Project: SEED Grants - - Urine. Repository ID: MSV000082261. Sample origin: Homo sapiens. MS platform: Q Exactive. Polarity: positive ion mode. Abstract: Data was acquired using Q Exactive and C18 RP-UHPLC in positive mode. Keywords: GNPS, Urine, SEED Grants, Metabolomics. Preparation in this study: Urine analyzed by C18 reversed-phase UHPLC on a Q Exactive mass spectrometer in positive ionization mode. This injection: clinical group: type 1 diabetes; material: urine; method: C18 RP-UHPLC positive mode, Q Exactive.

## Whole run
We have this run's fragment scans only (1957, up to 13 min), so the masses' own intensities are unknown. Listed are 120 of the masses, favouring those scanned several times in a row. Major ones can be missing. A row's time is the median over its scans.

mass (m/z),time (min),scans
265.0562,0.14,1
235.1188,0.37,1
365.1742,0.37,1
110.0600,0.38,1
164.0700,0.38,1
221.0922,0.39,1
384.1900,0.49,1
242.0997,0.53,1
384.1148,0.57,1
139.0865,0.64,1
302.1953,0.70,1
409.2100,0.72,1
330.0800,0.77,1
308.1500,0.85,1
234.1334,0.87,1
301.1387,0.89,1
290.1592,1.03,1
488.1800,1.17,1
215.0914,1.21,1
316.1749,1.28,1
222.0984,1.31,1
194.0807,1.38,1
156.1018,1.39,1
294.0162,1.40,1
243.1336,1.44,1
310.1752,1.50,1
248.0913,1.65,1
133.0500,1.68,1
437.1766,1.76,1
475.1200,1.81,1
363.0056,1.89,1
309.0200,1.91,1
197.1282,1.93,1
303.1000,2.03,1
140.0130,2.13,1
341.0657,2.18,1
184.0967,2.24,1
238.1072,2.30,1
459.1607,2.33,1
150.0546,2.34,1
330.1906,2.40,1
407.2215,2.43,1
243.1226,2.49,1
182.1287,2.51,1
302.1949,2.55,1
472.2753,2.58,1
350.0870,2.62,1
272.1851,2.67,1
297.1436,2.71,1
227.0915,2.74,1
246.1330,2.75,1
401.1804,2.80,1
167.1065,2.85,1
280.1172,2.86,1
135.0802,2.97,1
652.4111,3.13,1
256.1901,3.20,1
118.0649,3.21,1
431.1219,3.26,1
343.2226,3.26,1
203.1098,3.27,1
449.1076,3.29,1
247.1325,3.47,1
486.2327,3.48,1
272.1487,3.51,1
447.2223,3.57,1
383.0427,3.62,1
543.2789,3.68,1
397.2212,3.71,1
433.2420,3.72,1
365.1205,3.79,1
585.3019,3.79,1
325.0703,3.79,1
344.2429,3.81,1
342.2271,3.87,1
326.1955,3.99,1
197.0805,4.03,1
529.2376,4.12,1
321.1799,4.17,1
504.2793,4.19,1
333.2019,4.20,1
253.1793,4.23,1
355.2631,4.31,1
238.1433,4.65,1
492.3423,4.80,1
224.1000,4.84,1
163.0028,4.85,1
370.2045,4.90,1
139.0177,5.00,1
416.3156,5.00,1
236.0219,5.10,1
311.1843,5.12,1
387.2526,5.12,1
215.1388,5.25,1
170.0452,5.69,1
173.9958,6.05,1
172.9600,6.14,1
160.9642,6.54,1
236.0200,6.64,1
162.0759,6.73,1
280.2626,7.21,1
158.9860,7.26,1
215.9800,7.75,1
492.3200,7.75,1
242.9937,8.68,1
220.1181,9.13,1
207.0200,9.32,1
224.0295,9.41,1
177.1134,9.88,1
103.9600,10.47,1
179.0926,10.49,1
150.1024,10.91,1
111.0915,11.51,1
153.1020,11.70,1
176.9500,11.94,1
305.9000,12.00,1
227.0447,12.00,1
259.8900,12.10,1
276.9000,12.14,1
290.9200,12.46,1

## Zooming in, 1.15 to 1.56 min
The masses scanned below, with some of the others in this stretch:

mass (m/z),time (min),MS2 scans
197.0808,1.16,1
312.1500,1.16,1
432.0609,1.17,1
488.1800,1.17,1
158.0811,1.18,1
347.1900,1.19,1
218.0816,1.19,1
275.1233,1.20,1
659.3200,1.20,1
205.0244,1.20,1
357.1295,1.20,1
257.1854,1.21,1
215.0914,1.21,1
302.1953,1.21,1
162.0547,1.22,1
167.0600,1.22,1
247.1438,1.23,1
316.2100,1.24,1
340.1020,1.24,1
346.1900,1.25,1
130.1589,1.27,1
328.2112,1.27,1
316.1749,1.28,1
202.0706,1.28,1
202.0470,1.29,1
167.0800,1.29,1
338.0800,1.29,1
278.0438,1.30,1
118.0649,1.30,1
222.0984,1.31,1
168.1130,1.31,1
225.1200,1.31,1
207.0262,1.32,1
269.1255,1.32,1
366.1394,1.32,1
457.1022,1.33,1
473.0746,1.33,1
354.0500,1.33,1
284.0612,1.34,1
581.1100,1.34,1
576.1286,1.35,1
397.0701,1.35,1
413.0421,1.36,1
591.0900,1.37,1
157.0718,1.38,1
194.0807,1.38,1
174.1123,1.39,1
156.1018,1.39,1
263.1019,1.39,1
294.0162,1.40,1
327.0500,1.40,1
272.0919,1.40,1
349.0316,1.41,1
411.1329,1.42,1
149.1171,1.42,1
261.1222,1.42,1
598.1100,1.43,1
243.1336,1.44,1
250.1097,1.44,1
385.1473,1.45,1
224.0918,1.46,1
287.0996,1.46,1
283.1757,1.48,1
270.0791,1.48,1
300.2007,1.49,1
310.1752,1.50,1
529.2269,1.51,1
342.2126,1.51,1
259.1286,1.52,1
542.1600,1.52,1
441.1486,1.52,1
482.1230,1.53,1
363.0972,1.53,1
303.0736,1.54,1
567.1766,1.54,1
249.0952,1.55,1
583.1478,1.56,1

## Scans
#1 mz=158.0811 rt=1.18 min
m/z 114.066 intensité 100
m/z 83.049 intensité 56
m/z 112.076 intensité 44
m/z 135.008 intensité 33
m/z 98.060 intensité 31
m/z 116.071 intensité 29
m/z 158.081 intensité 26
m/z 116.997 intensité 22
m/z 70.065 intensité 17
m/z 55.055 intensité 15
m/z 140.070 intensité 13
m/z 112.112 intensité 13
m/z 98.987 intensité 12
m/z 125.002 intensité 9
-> Ion C7H12NO3+, likely [M+H]+ of C7H11NO3; structure open.

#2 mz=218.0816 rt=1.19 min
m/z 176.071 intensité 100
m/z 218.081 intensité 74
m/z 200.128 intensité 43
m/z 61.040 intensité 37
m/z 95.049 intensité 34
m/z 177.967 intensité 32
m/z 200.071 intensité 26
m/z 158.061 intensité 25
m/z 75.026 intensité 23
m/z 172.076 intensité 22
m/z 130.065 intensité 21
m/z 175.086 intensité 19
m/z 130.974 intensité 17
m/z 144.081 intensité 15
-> Ion formula probably C12H12NO3+. This spectrum alone may not be enough to confirm it.
Peak assignments: m/z 218.081 C12H12NO3+ precursor | m/z 200.071 C12H10NO2+ loss of H2O | m/z 176.071 C10H10NO2+ loss of C2H2O | m/z 172.076 C11H10NO+ loss of CH2O2 | m/z 158.061 C10H8NO+ loss of C2H4O2 | m/z 144.081 C10H10N+ loss of C2H2O3 | m/z 130.065 C9H8N+ loss of C3H4O3 | m/z 95.049 C6H7O+ loss of C6H5NO2

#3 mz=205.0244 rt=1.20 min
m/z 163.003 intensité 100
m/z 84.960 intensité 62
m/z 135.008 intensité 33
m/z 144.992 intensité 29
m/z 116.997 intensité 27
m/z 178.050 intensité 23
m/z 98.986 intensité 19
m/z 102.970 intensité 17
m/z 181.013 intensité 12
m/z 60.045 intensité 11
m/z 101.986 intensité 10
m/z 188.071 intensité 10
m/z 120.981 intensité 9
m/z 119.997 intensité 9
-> Probably not a sample metabolite as such: calcium adduct ion, CaC3H9N4O4+.

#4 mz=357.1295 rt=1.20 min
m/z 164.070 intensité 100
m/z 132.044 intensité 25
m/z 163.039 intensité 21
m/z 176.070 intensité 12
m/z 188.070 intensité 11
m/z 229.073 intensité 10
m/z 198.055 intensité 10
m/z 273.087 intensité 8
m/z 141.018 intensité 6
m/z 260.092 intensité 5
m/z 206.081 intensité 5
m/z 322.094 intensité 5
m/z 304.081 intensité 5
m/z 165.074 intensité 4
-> Ion C15H21N2O8+, likely [M+NH4]+ of C15H17NO8; structure open.
Peak assignments: m/z 304.081 C15H14NO6+ loss of 2 H2O + NH3 | m/z 273.087 C14H13N2O4+ | m/z 260.092 C14H14NO4+ | m/z 229.073 C13H11NO3+• | m/z 206.081 C11H12NO3+ loss of C4H9NO5 | m/z 198.055 C12H8NO2+ | m/z 188.070 C11H10NO2+ loss of C4H11NO6 | m/z 176.070 C10H10NO2+ loss of C5H11NO6 | m/z 164.070 C9H10NO2+ loss of C6H11NO6 | m/z 163.039 C9H7O3+ loss of C6H14N2O5 | m/z 141.018 C6H5O4+ | m/z 132.044 C8H6NO+
Chance of each structure for C15H17NO8 [M+NH4]+: 6-Hydroxy-5-methoxyindole glucuronide, COc1cc2cc[nH]c2cc1OC1OC(C(=O)O)C(O)C(O)C1O: 0.11 | 5-Hydroxy-6-methoxyindole glucuronide, COc1cc2[nH]ccc2cc1OC1OC(C(=O)O)C(O)C(O)C1O: 0.04 | none of these: 0.85

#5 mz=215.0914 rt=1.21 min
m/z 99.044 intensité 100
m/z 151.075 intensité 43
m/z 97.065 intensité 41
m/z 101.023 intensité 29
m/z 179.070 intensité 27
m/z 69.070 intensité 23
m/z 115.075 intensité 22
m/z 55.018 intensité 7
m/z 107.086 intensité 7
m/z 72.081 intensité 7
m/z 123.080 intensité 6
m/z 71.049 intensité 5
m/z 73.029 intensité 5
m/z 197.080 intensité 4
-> The ion is C10H15O5+.
Peak assignments: m/z 197.080 C10H13O4+ loss of H2O | m/z 179.070 C10H11O3+ loss of 2 H2O | m/z 151.075 C9H11O2+ loss of CH2O2 + H2O | m/z 123.080 C8H11O+ loss of C2H4O4 | m/z 115.075 C6H11O2+ loss of C4H4O3 | m/z 107.086 C8H11+ loss of C2H4O5 | m/z 101.023 C4H5O3+ loss of C6H10O2 | m/z 99.044 C5H7O2+ loss of C5H8O3 | m/z 97.065 C6H9O+ loss of C4H6O4 | m/z 73.029 C3H5O2+ loss of C7H10O3 | m/z 71.049 C4H7O+ loss of C6H8O4 | m/z 69.070 C5H9+ loss of C5H6O5 | m/z 55.018 C3H3O+ loss of C7H12O4

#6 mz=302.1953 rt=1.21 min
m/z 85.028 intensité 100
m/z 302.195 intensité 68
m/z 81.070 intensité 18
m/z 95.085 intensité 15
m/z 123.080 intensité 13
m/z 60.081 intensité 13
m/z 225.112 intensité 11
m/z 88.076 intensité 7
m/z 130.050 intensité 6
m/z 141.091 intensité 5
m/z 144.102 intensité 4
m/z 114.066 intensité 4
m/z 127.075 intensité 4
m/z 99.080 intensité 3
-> acylcarnitine; CAR 8:1;O; C15H27NO5; [M+H]+.
Peak assignments: m/z 302.195 C15H28NO5+ precursor | m/z 225.112 C12H17O4+ | m/z 144.102 C7H14NO2+ loss of C8H14O3 | m/z 141.091 C8H13O2+ loss of C7H15NO3 | m/z 130.050 C5H8NO3+ loss of C10H20O2 | m/z 123.080 C8H11O+ loss of C7H17NO4 | m/z 95.085 C7H11+ | m/z 88.076 C4H10NO+ | m/z 85.028 C4H5O2+ | m/z 81.070 C6H9+ | m/z 60.081 C3H10N+

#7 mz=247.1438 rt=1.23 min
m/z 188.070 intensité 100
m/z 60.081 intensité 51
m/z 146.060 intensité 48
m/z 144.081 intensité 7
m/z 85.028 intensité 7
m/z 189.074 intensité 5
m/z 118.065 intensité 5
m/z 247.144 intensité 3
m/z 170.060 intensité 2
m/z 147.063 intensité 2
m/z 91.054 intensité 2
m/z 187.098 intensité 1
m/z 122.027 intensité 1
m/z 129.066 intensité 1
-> [M+H]+ of Hypaphorine (C14H18N2O2); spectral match. C[N+](C)(C)C(Cc1c[nH]c2ccccc12)C(=O)[O-] Stereochemistry is not determined.
Peak assignments: m/z 247.144 C14H19N2O2+ precursor | m/z 188.070 C11H10NO2+ loss of C3H9N | m/z 170.060 C11H8NO+ | m/z 146.060 C9H8NO+ loss of C5H11NO | m/z 144.081 C10H10N+ loss of C4H9NO2 | m/z 118.065 C8H8N+ (*c1c[nH]c2ccccc12) | m/z 60.081 C3H10N+ protonated trimethylamine

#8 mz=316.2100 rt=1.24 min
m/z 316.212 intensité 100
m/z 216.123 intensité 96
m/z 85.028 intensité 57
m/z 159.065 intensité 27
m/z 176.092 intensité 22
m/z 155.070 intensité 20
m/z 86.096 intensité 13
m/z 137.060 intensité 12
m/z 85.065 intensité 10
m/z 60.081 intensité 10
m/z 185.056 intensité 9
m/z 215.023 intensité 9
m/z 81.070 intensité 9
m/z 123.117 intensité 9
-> Fragments are those of a acylcarnitine. Mass fits CAR 9:1;O, C16H29NO5, as [M+H]+.
Peak assignments: m/z 316.212 C16H30NO5+ precursor | m/z 216.123 C10H18NO4+ loss of C6H12O | m/z 176.092 C7H14NO4+ loss of C9H16O | m/z 159.065 C7H11O4+ loss of C9H19NO | m/z 155.070 C8H11O3+ loss of C8H19NO2 | m/z 137.060 C8H9O2+ | m/z 123.117 C9H15+ loss of C7H15NO5 | m/z 86.096 C5H12N+ | m/z 85.065 C5H9O+ | m/z 85.028 C4H5O2+ | m/z 81.070 C6H9+ | m/z 60.081 C3H10N+

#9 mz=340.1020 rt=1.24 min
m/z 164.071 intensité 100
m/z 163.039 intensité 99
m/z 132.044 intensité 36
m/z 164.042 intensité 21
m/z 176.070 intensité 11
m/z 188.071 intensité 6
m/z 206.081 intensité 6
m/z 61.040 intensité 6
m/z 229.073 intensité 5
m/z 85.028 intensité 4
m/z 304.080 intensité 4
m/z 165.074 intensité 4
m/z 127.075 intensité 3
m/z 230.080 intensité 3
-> Comes out with scan 4, and the two masses fit one molecule, C15H17NO8, as [M+NH4]+ there and [M+H]+ here. The ion is then C15H18NO8+.
Peak assignments: m/z 304.080 C15H14NO6+ loss of 2 H2O | m/z 206.081 C11H12NO3+ loss of C4H6O5 | m/z 188.071 C11H10NO2+ loss of C4H8O6 | m/z 176.070 C10H10NO2+ loss of C5H8O6 | m/z 164.071 C9H10NO2+ loss of C6H8O6 | m/z 163.039 C9H7O3+ loss of C6H11NO5 | m/z 132.044 C8H6NO+ | m/z 85.028 C4H5O2+

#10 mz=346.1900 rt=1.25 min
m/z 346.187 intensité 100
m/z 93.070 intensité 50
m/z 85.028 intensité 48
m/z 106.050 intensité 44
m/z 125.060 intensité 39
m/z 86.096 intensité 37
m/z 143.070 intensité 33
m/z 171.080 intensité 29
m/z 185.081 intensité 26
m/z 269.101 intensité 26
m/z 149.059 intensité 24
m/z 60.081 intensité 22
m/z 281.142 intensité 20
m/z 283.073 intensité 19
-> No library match. Formula: undetermined. Small ions: 143.070 C7H11O3+, 125.060 C7H9O2+, 106.050 C3H8NO3+, 93.070 C7H9+, 86.096 C5H12N+, 85.028 C4H5O2+, 60.081 C3H10N+.

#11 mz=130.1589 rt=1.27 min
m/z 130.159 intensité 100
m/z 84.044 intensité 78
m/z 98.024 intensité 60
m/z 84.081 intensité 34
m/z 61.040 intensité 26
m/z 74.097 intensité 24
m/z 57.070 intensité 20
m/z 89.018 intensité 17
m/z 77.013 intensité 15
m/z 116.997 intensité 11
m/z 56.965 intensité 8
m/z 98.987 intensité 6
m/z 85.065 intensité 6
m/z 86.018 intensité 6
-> The ion is C8H20N+. Much of the strong signal is not assigned to this ion.

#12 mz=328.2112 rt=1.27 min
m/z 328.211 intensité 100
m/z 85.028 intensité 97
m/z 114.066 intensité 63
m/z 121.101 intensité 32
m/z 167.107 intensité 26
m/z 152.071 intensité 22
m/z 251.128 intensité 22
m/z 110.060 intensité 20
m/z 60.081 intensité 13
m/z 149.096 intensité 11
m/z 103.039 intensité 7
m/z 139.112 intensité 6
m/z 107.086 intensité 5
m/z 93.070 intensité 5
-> CAR 10:2;O, C17H29NO5, [M+H]+; acylcarnitine by its class-specific fragments.
Peak assignments: m/z 328.211 C17H30NO5+ precursor | m/z 251.128 C14H19O4+ | m/z 167.107 C10H15O2+ loss of C7H15NO3 | m/z 152.071 C8H10NO2+ loss of C9H20O3 | m/z 149.096 C10H13O+ loss of C7H17NO4 | m/z 139.112 C9H15O+ loss of C8H15NO4 | m/z 121.101 C9H13+ | m/z 110.060 C6H8NO+ | m/z 107.086 C8H11+ | m/z 103.039 C4H7O3+ | m/z 93.070 C7H9+ | m/z 85.028 C4H5O2+ | m/z 60.081 C3H10N+

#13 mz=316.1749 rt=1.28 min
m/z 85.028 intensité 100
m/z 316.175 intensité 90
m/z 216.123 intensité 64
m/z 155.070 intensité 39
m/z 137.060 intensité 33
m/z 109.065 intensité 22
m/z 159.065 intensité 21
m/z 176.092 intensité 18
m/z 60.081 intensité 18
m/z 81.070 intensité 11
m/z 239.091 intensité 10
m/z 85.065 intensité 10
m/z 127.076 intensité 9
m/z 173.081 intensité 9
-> acylcarnitine; CAR 8:2;O2; C15H25NO6; [M+H]+.
Peak assignments: m/z 316.175 C15H26NO6+ precursor | m/z 239.091 C12H15O5+ | m/z 216.123 C10H18NO4+ loss of C5H8O2 | m/z 176.092 C7H14NO4+ loss of C8H12O2 | m/z 173.081 C8H13O4+ loss of C7H13NO2 | m/z 159.065 C7H11O4+ loss of C8H15NO2 | m/z 155.070 C8H11O3+ loss of C7H15NO3 | m/z 137.060 C8H9O2+ loss of C7H17NO4 | m/z 127.076 C7H11O2+ loss of C8H15NO4 | m/z 109.065 C7H9O+ | m/z 85.065 C5H9O+ | m/z 85.028 C4H5O2+ | m/z 81.070 C6H9+ | m/z 60.081 C3H10N+

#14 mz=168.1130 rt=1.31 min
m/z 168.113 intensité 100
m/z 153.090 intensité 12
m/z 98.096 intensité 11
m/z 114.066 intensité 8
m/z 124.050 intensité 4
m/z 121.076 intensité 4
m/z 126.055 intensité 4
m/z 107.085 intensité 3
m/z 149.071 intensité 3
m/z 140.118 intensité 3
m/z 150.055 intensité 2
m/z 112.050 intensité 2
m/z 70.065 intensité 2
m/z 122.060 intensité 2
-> Ion C8H14N3O+, likely [M+H]+ of C8H13N3O; structure open.
Peak assignments: m/z 168.113 C8H14N3O+ precursor | m/z 153.090 C7H11N3O+• | m/z 140.118 C7H14N3+ loss of CO | m/z 124.050 C5H6N3O+ loss of C3H8 | m/z 122.060 C7H8NO+ loss of CH6N2 | m/z 121.076 C7H9N2+ loss of CH5NO | m/z 114.066 C4H8N3O+ loss of C4H6 | m/z 112.050 C4H6N3O+ loss of C4H8 | m/z 98.096 C6H12N+ loss of C2H2N2O | m/z 70.065 C4H8N+ loss of C4H6N2O

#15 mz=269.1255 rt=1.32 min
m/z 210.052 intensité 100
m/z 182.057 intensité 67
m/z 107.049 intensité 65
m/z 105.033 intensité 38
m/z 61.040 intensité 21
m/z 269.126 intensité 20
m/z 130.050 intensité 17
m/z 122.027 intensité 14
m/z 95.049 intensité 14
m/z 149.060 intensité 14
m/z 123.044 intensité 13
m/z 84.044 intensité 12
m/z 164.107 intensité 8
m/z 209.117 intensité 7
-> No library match. Formula: undetermined. Losses from the precursor: C3H9N to 210.052. Small ions: 164.107 C10H14NO+, 130.050 C5H8NO3+, 95.049 C6H7O+, 84.044 C4H6NO+.

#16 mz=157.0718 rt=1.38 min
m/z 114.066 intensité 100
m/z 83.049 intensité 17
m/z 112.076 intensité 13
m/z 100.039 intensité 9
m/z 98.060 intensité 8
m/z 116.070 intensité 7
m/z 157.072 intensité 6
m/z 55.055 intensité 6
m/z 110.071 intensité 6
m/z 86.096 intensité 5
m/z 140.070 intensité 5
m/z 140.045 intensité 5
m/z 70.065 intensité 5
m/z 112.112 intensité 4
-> The ion is C5H9N4O2+.
Peak assignments: m/z 157.072 C5H9N4O2+ precursor | m/z 140.045 C5H6N3O2+ loss of NH3 | m/z 114.066 C4H8N3O+ loss of HNCO | m/z 100.039 C4H6NO2+ loss of CH3N3 | m/z 70.065 C4H8N+ loss of CHN3O2

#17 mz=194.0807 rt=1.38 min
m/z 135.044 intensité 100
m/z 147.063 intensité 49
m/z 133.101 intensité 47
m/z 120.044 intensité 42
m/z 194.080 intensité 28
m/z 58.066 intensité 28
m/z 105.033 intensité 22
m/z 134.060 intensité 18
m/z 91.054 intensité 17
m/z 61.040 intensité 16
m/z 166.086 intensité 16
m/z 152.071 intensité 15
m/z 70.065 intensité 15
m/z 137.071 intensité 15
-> Ion C10H12NO3+, likely [M+H]+ of C10H11NO3; structure open.
Peak assignments: m/z 194.080 C10H12NO3+ precursor | m/z 166.086 C9H12NO2+ loss of CO | m/z 152.071 C8H10NO2+ loss of C2H2O | m/z 135.044 C8H7O2+ loss of C2H5NO | m/z 134.060 C8H8NO+ loss of C2H4O2 | m/z 120.044 C7H6NO+ loss of C3H6O2 | m/z 105.033 C7H5O+ loss of C3H7NO2 | m/z 91.054 C7H7+ loss of C3H5NO3 | m/z 70.065 C4H8N+ loss of C6H4O3 | m/z 58.066 C3H8N+ loss of C7H4O3
Chance of each structure for C10H11NO3 [M+H]+: Phenylacetylglycine, O=C(O)CNC(=O)Cc1ccccc1: 0.14 | N-[(E)-2-(2,5-dihydroxyphenyl)ethenyl]-N-methylformamide, CN(C=O)C=Cc1cc(O)ccc1O: 0.04 | none of these: 0.82

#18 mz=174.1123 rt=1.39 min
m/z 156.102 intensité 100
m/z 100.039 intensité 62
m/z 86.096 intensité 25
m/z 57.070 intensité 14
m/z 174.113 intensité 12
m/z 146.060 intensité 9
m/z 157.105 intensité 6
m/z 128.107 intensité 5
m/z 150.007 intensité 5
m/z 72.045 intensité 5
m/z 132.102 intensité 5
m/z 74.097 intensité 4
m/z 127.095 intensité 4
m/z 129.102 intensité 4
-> Ion C8H16NO3+, likely [M+H]+ of C8H15NO3; structure open.
Peak assignments: m/z 174.113 C8H16NO3+ precursor | m/z 156.102 C8H14NO2+ loss of H2O | m/z 132.102 C6H14NO2+ loss of C2H2O | m/z 128.107 C7H14NO+ loss of CH2O2 | m/z 100.039 C4H6NO2+ loss of C4H10O | m/z 86.096 C5H12N+ loss of C3H4O3 | m/z 74.097 C4H12N+ loss of C4H4O3 | m/z 72.045 C3H6NO+ loss of C5H10O2 | m/z 57.070 C4H9+ loss of C4H7NO3
Chance of each structure for C8H15NO3 [M+H]+: 4-(butylamino)-4-oxobutanoic acid, CCCCNC(=O)CCC(=O)O: 0.10 | none of these: 0.90

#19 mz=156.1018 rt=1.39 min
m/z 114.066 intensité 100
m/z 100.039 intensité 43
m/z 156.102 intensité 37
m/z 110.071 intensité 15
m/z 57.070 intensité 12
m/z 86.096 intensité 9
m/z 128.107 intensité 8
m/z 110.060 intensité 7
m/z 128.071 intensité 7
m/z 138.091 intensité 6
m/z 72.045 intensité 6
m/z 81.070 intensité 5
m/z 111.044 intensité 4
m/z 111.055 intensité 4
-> The ion is C8H14NO2+.

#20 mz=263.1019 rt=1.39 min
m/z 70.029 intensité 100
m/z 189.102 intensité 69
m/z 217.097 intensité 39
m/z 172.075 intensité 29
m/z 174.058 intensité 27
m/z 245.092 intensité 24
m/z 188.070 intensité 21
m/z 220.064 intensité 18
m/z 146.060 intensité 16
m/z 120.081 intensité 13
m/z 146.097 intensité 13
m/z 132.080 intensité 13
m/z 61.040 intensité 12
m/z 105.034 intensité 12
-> Ion C13H15N2O4+, likely [M+H]+ of C13H14N2O4; structure open. A better scan would help confirm this.
Peak assignments: m/z 245.092 C13H13N2O3+ loss of H2O | m/z 217.097 C12H13N2O2+ loss of CH2O2 | m/z 189.102 C11H13N2O+ loss of C2H2O3 | m/z 188.070 C11H10NO2+ loss of C2H5NO2 | m/z 172.075 C11H10NO+ loss of C2H5NO3 | m/z 146.097 C10H12N+ loss of C3H3NO4 | m/z 146.060 C9H8NO+ loss of C4H7NO3 | m/z 132.080 C9H10N+ loss of C4H5NO4 | m/z 120.081 C8H10N+ loss of C5H5NO4 | m/z 105.034 C7H5O+ loss of C6H10N2O3 | m/z 70.029 C3H4NO+ loss of C10H11NO3
Chance of each structure for C13H14N2O4 [M+H]+: O=C(O)CC1NC(=O)C(Cc2ccccc2)NC1=O: 0.17 | 2-(3-amino-2,5-dioxopyrrolidin-1-yl)-3-phenylpropanoic acid, NC1CC(=O)N(C(Cc2ccccc2)C(=O)O)C1=O: 0.03 | 6-amino-3-benzyl-1,4-oxazocane-2,5,8-trione, NC1CC(=O)OC(=O)C(Cc2ccccc2)NC1=O: 0.03 | 5-benzyl-1-methyl-3,6-dioxopiperazine-2-carboxylic acid, CN1C(=O)C(Cc2ccccc2)NC(=O)C1C(=O)O: 0.03 | none of these: 0.74

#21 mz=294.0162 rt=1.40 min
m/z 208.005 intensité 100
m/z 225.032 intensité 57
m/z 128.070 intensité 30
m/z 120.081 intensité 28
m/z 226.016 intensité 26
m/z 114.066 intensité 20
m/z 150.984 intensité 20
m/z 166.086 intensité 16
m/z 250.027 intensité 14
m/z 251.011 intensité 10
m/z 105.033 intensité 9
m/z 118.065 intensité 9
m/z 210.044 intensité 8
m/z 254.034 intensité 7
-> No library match. Formula: undetermined. Losses from the precursor: HNCO to 251.011, CO2 to 250.027. Small ions: 118.065 C8H8N+.

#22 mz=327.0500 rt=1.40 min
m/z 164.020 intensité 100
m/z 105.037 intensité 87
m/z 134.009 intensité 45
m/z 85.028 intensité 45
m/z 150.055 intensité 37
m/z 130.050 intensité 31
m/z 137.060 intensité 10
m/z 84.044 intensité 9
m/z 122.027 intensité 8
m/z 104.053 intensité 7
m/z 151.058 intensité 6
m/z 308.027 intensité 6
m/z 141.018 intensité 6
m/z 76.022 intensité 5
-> [M+H]+ of C10H18N2O4S3, probably CC(=O)NC(CSC(S)=NCCC[S+](C)[O-])C(=O)O.
Peak assignments: m/z 164.020 C5H10NOS2+ (*C(S)=NCCC[S+](C)[O-]) | m/z 150.055 C8H8NO2+ | m/z 141.018 C6H5O4+ | m/z 137.060 C8H9O2+ | m/z 134.009 C4H8NS2+ loss of C6H11NO4S | m/z 130.050 C5H8NO3+ (*CC(NC(C)=O)C(=O)O) | m/z 122.027 C3H8NO2S+ | m/z 105.037 C4H9OS+ (*CCC[S+](C)[O-]) | m/z 104.053 C4H10NS+ | m/z 85.028 C4H5O2+ | m/z 84.044 C4H6NO+ | m/z 76.022 C2H6NS+
Chance of each structure for C10H18N2O4S3 [M+H]+: CC(=O)NC(CSC(S)=NCCC[S+](C)[O-])C(=O)O: 0.75 | none of these: 0.25

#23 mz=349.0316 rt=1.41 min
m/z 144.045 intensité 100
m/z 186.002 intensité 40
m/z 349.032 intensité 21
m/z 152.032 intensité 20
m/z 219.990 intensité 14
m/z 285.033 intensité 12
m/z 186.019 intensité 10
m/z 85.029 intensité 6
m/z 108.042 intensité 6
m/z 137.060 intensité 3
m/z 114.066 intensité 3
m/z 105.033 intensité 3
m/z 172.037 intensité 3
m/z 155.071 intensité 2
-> Appears at about the same time as scan 22, and the two masses fit one molecule, C10H18N2O4S3, as [M+H]+ there and [M+Na]+ here. The ion is then C10H18N2NaO4S3+.
Peak assignments: m/z 349.032 C10H18N2NaO4S3+ precursor | m/z 285.033 C9H14N2NaO3S2+ loss of CH4OS | m/z 219.990 C5H11NNaOS3+ loss of C5H7NO3 | m/z 186.002 C5H9NNaOS2+ loss of C5H9NO3S | m/z 152.032 C5H7NNaO3+ loss of C5H11NOS3 | m/z 108.042 C4H7NNaO+ | m/z 85.029 C4H5O2+
Chance of each structure for C10H18N2O4S3 [M+Na]+: CC(=O)NC(CSC(S)=NCCC[S+](C)[O-])C(=O)O: 0.48 | none of these: 0.52

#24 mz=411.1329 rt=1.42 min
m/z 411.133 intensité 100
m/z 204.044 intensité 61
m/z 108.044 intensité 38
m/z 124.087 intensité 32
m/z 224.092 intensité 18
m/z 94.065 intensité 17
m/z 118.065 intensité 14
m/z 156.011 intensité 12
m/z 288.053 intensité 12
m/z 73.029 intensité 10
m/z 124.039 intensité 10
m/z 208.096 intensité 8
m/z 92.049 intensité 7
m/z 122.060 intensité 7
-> Ion C17H23N4O6S+, likely [M+H]+ of C17H22N4O6S; structure open.
Peak assignments: m/z 411.133 C17H23N4O6S+ precursor | m/z 288.053 C11H14NO6S+ loss of C6H9N3 | m/z 224.092 C11H14NO4+ loss of C6H9N3O2S | m/z 208.096 C11H14NO3+ | m/z 156.011 C6H6NO2S+ | m/z 124.087 C6H10N3+ | m/z 124.039 C6H6NO2+ | m/z 122.060 C7H8NO+ | m/z 118.065 C8H8N+ | m/z 108.044 C6H6NO+ | m/z 94.065 C6H8N+ | m/z 92.049 C6H6N+ | m/z 73.029 C3H5O2+
Chance of each structure for C17H22N4O6S [M+H]+: Cc1cc(C)nc(NS(=O)(=O)c2ccc(NC3OCC(O)C(O)C3O)cc2)n1 (in silico): 0.22 | none of these: 0.78

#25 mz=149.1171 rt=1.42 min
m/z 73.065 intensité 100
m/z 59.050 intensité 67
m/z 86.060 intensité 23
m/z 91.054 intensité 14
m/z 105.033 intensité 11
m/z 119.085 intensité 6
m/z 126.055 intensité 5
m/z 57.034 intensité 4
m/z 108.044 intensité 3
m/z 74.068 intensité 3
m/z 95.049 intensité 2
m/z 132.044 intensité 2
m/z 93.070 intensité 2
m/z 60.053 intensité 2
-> Ion C7H17O3+, likely [M+H]+ of C7H16O3; structure open.
Peak assignments: m/z 73.065 C4H9O+ loss of C3H8O2 | m/z 59.050 C3H7O+ loss of C4H10O2 | m/z 57.034 C3H5O+

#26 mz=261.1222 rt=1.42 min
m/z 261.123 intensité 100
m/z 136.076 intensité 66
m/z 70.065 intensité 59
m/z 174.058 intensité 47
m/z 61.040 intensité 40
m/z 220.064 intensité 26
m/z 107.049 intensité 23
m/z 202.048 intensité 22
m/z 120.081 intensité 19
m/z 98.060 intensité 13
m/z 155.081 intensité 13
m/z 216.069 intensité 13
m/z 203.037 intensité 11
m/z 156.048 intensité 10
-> cyclo(tyrosyl-prolyl), O=C1NC(Cc2ccc(O)cc2)C(=O)N2CCCC12 or a close isomer (C14H16N2O3, [M+H]+). Likely class: Carboxylic acids and derivatives.
Peak assignments: m/z 261.123 C14H17N2O3+ precursor | m/z 155.081 C7H11N2O2+ loss of C7H6O | m/z 136.076 C8H10NO+ loss of C6H7NO2 | m/z 120.081 C8H10N+ loss of C6H7NO3 | m/z 107.049 C7H7O+ loss of C7H10N2O2 | m/z 98.060 C5H8NO+ loss of C9H9NO2 | m/z 70.065 C4H8N+ loss of C10H9NO3
Chance of each structure for C14H16N2O3 [M+H]+: cyclo(tyrosyl-prolyl), O=C1NC(Cc2ccc(O)cc2)C(=O)N2CCCC12: 0.33 | none of these: 0.67

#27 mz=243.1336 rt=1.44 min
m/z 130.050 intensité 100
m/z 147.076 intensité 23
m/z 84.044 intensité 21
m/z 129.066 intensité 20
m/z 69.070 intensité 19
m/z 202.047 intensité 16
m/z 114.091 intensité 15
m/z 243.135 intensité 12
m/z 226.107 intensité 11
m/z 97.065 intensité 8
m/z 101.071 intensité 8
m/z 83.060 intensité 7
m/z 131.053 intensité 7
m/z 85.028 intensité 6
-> Ion C11H19N2O4+, likely [M+H]+ of C11H18N2O4; structure open. Likely class: Carboxylic acids and derivatives.
Peak assignments: m/z 243.135 C11H19N2O4+ precursor | m/z 226.107 C11H16NO4+ loss of NH3 | m/z 147.076 C5H11N2O3+ loss of C6H8O | m/z 130.050 C5H8NO3+ loss of C6H11NO | m/z 129.066 C5H9N2O2+ loss of C6H10O2 | m/z 114.091 C6H12NO+ loss of C5H7NO3 | m/z 101.071 C4H9N2O+ loss of C7H10O3 | m/z 97.065 C6H9O+ loss of C5H10N2O3 | m/z 85.028 C4H5O2+ loss of C7H14N2O2 | m/z 84.044 C4H6NO+ loss of C7H13NO3 | m/z 83.060 C4H7N2+ loss of C7H12O4 | m/z 69.070 C5H9+ loss of C6H10N2O4

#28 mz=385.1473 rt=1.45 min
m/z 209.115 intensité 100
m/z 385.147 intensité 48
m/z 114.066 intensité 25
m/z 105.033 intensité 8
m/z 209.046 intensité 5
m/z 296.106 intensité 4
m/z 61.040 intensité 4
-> Ion C16H26NaO9+, likely [M+Na]+ of C16H26O9; structure open.
Peak assignments: m/z 385.147 C16H26NaO9+ precursor | m/z 209.115 C10H18NaO3+ loss of C6H8O6 | m/z 105.033 C7H5O+

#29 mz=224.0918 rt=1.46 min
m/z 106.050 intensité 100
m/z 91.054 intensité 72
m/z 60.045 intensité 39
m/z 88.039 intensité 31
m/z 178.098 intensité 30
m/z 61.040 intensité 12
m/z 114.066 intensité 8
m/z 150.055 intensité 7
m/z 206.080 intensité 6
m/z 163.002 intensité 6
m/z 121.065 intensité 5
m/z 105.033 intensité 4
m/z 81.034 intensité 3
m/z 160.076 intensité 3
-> The ion is C11H14NO4+. Likely class: Carboxylic acids and derivatives.
Peak assignments: m/z 150.055 C8H8NO2+ loss of C3H6O2 | m/z 121.065 C8H9O+ loss of C3H5NO3 | m/z 106.050 C3H8NO3+ loss of C8H6O | m/z 105.033 C7H5O+ loss of C4H9NO3 | m/z 91.054 C7H7+ loss of C4H7NO4 | m/z 88.039 C3H6NO2+ loss of C8H8O2 | m/z 60.045 C2H6NO+ loss of C9H8O3

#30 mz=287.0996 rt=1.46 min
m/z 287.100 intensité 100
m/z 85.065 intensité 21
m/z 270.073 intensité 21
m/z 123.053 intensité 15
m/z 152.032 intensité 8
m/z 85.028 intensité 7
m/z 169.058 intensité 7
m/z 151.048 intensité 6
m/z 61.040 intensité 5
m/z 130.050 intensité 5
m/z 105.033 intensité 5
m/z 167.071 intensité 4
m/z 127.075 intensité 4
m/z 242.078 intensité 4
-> Tentatively Phenylacetylglutamine, NC(=O)CCC(NC(=O)Cc1ccccc1)C(=O)O (C13H16N2O4, [M+Na]+). A better scan would help confirm this.
Peak assignments: m/z 287.100 C13H16N2NaO4+ precursor | m/z 270.073 C13H13NNaO4+ loss of NH3 | m/z 242.078 C12H13NNaO3+ loss of CH3NO | m/z 169.058 C5H10N2NaO3+ loss of C8H6O | m/z 167.071 C9H11O3+ loss of C4H5N2NaO | m/z 152.032 C5H7NNaO3+ loss of C8H9NO | m/z 151.048 C5H8N2NaO2+ loss of C8H8O2 | m/z 130.050 C5H8NO3+ loss of C8H8NNaO | m/z 127.075 C7H11O2+ loss of C6H5N2NaO2 | m/z 123.053 C4H8N2NaO+ loss of C9H8O3 | m/z 105.033 C7H5O+ loss of C6H11N2NaO3 | m/z 85.065 C5H9O+ | m/z 85.028 C4H5O2+
Chance of each structure for C13H16N2O4 [M+Na]+: Phenylacetylglutamine, NC(=O)CCC(NC(=O)Cc1ccccc1)C(=O)O: 0.56 | none of these: 0.44

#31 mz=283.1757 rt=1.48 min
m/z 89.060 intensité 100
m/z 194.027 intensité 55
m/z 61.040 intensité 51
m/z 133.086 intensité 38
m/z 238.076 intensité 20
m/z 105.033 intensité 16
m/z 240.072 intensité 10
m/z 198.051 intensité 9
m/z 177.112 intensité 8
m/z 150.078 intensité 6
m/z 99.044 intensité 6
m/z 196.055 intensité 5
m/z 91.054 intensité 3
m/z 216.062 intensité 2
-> Likely Hexaethylene glycol, OCCOCCOCCOCCOCCOCCO or a close isomer (C12H26O7, [M+H]+).
Peak assignments: m/z 177.112 C8H17O4+ loss of C4H10O3 | m/z 133.086 C6H13O3+ loss of C6H14O4 | m/z 105.033 C7H5O+ | m/z 99.044 C5H7O2+ | m/z 89.060 C4H9O2+ loss of C8H18O5
Chance of each structure for C12H26O7 [M+H]+: Hexaethylene glycol, OCCOCCOCCOCCOCCOCCO: 0.48 | none of these: 0.52

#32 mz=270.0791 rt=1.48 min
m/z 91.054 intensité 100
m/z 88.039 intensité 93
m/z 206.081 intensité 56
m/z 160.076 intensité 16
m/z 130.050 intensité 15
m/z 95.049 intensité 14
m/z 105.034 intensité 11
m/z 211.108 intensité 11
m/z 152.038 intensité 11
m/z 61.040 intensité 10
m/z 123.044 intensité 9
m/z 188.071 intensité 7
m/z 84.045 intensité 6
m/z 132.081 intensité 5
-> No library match. Ranked ion formulas (unconfirmed): C12H16NO4S+, score 0.71. The first would be C12H15NO4S as [M+H]+. Assuming C12H16NO4S+: assigned product ions: 206.081 C11H12NO3+, 188.071 C11H10NO2+, 160.076 C10H10NO+, 152.038 C4H10NO3S+, 132.081 C9H10N+, 130.050 C5H8NO3+, 123.044 C7H7O2+, 105.034 C7H5O+, 95.049 C6H7O+, 91.054 C7H7+, 88.039 C3H6NO2+, 84.045 C4H6NO+.

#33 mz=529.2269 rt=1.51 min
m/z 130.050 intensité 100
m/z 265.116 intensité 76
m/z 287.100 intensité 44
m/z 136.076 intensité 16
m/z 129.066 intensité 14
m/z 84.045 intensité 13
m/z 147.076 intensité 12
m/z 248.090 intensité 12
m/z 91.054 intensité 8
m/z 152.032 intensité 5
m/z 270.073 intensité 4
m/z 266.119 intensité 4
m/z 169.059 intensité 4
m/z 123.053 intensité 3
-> Comes out with scan 30, and together they fit one molecule, C13H16N2O4, as [M+Na]+ there and [2M+H]+ here. The ion is then C26H33N4O8+.
Peak assignments: m/z 248.090 C11H12N4O3+• | m/z 147.076 C5H11N2O3+ | m/z 136.076 C8H10NO+ | m/z 130.050 C5H8NO3+ | m/z 129.066 C5H9N2O2+ | m/z 91.054 C7H7+ | m/z 84.045 C4H6NO+

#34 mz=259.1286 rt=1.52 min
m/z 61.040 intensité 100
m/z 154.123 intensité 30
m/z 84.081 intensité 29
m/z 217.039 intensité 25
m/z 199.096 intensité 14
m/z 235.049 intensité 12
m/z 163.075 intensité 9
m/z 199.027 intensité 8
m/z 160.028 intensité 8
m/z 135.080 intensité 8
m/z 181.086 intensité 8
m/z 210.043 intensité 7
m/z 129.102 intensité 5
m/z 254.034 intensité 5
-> Ion formula probably C11H19N2O5+.
Peak assignments: m/z 199.096 C10H15O4+ loss of CH4N2O | m/z 181.086 C10H13O3+ loss of CH6N2O2 | m/z 163.075 C10H11O2+ | m/z 154.123 C9H16NO+ loss of C2H3NO4 | m/z 135.080 C9H11O+ loss of C2H8N2O4 | m/z 129.102 C6H13N2O+ loss of C5H6O4 | m/z 84.081 C5H10N+ loss of C6H9NO5

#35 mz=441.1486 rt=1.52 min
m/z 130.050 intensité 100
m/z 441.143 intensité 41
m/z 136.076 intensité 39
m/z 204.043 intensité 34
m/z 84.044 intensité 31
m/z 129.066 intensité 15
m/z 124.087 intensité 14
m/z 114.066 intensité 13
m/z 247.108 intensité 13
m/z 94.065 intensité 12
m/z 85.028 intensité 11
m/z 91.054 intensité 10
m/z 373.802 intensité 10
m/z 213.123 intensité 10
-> Ion C19H25N2O10+, likely [M+H]+ of C19H24N2O10; structure open. Likely class: Carboxylic acids and derivatives.
Peak assignments: m/z 247.108 C13H15N2O3+ loss of C6H10O7 | m/z 213.123 C10H17N2O3+ | m/z 136.076 C8H10NO+ | m/z 130.050 C5H8NO3+ | m/z 129.066 C5H9N2O2+ | m/z 94.065 C6H8N+ | m/z 91.054 C7H7+ | m/z 85.028 C4H5O2+ | m/z 84.044 C4H6NO+
Chance of each structure for C19H24N2O10 [M+H]+: NC(=O)CCC(NC(=O)Cc1ccccc1)C(=O)OC1OC(C(=O)O)C(O)C(O)C1O (in silico): 0.10 | none of these: 0.90

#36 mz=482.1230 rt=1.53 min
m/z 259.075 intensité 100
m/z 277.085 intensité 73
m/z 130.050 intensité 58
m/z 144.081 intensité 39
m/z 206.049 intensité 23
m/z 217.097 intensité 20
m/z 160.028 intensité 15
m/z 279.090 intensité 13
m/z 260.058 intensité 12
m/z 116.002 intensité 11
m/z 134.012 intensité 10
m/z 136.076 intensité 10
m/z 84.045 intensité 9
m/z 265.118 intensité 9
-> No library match. Formula: undetermined. Small ions: 144.081 C10H10N+, 136.076 C8H10NO+, 130.050 C5H8NO3+, 84.045 C4H6NO+.

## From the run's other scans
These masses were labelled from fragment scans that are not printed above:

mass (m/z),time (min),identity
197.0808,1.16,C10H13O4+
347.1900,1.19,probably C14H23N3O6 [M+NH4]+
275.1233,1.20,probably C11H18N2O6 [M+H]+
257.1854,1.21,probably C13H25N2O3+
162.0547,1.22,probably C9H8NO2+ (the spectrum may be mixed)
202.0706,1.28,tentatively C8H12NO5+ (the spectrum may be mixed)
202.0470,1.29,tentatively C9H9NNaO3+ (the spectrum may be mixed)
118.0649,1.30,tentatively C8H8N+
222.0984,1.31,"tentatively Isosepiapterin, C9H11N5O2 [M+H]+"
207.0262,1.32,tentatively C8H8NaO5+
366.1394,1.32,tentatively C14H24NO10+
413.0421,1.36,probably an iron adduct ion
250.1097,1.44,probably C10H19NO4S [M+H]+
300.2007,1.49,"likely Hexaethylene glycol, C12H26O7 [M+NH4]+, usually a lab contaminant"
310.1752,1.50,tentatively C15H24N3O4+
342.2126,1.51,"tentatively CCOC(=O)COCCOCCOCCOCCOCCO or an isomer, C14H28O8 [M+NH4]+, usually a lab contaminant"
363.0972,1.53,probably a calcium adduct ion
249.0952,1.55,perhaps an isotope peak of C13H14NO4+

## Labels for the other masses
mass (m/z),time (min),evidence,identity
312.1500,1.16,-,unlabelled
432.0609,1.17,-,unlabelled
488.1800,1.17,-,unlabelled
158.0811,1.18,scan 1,probably C7H11NO3 [M+H]+
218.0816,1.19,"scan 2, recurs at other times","tentatively C12H12NO3+ (perhaps background, or a peak's tail)"
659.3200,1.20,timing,probably [2M+H]+ of the molecule that gives 347.1900 (C14H23N3O6)
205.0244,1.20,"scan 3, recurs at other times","probably a calcium adduct ion (perhaps background, or a peak's tail)"
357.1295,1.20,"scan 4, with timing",probably [M+NH4]+ of the molecule that gives 340.1020 (C15H17NO8)
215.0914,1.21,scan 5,C10H15O5+
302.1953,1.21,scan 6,"CAR 8:1;O, C15H27NO5 [M+H]+"
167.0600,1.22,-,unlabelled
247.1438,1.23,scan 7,"putatively Hypaphorine, C14H18N2O2 [M+H]+"
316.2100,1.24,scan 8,"CAR 9:1;O, C16H29NO5 [M+H]+"
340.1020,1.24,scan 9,probably C15H17NO8 [M+H]+
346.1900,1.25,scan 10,unlabelled
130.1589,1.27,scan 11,probably C8H20N+ (the spectrum may be mixed)
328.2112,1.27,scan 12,"CAR 10:2;O, C17H29NO5 [M+H]+"
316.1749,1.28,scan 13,"CAR 8:2;O2, C15H25NO6 [M+H]+"
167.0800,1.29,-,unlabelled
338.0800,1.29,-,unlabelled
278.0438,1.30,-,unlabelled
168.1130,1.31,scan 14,probably C8H13N3O [M+H]+
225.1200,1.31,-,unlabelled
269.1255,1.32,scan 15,unlabelled
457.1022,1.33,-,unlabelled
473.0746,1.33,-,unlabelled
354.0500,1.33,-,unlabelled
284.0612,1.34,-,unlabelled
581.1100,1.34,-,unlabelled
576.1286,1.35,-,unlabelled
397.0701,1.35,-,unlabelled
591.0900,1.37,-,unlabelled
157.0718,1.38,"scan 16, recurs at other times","C5H9N4O2+ (perhaps background, or a peak's tail)"
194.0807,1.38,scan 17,probably C10H11NO3 [M+H]+
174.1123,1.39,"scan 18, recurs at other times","probably C8H15NO3 [M+H]+ (perhaps background, or a peak's tail)"
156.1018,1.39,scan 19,probably C8H14NO2+
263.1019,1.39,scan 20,probably C13H14N2O4 [M+H]+
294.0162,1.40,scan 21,unlabelled
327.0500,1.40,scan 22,"likely CC(=O)NC(CSC(S)=NCCC[S+](C)[O-])C(=O)O, C10H18N2O4S3 [M+H]+"
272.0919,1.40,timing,probably [M+Na]+ of the molecule that gives 250.1097 (C10H19NO4S)
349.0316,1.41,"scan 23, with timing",probably [M+Na]+ of the molecule that gives 327.0500 (likely CC(=O)NC(CSC(S)=NCCC[S+](C)[O-])C(=O)O)
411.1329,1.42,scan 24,probably C17H22N4O6S [M+H]+
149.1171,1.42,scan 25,probably C7H16O3 [M+H]+
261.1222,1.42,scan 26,"cyclo(tyrosyl-prolyl) or an isomer, C14H16N2O3 [M+H]+"
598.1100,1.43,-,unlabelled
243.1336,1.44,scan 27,probably C11H18N2O4 [M+H]+
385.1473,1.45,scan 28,probably C16H26O9 [M+Na]+
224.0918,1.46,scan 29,C11H14NO4+
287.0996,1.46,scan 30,"tentatively Phenylacetylglutamine, C13H16N2O4 [M+Na]+"
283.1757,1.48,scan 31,"likely Hexaethylene glycol or an isomer, C12H26O7 [M+H]+, usually a lab contaminant"
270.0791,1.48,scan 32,unlabelled
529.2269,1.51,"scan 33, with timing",probably [2M+H]+ of the molecule that gives 287.0996 (tentatively Phenylacetylglutamine)
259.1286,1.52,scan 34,tentatively C11H19N2O5+
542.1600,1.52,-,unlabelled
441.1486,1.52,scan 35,probably C19H24N2O10 [M+H]+
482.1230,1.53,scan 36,unlabelled
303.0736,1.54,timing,probably [M+K]+ of the molecule that gives 287.0996 (tentatively Phenylacetylglutamine)
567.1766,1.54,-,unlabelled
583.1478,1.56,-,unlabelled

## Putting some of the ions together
- At 1.19 min, 2 masses probably come from one molecule, C14H23N3O6: 347.1900 [M+NH4]+ and 659.3200 [2M+H]+.
- At 1.24 min, 2 masses probably come from one molecule, C15H17NO8: 340.1020 [M+H]+ and 357.1295 [M+NH4]+.
- At 1.40 min, 2 masses probably come from one molecule, likely CC(=O)NC(CSC(S)=NCCC[S+](C)[O-])C(=O)O (C10H18N2O4S3): 327.0500 [M+H]+ and 349.0316 [M+Na]+.
- At 1.44 min, 2 masses probably come from one molecule, C10H19NO4S: 250.1097 [M+H]+ and 272.0919 [M+Na]+.
- At 1.46 min, 3 masses probably come from one molecule, tentatively Phenylacetylglutamine (C13H16N2O4): 287.0996 [M+Na]+, 303.0736 [M+K]+ and 529.2269 [2M+H]+.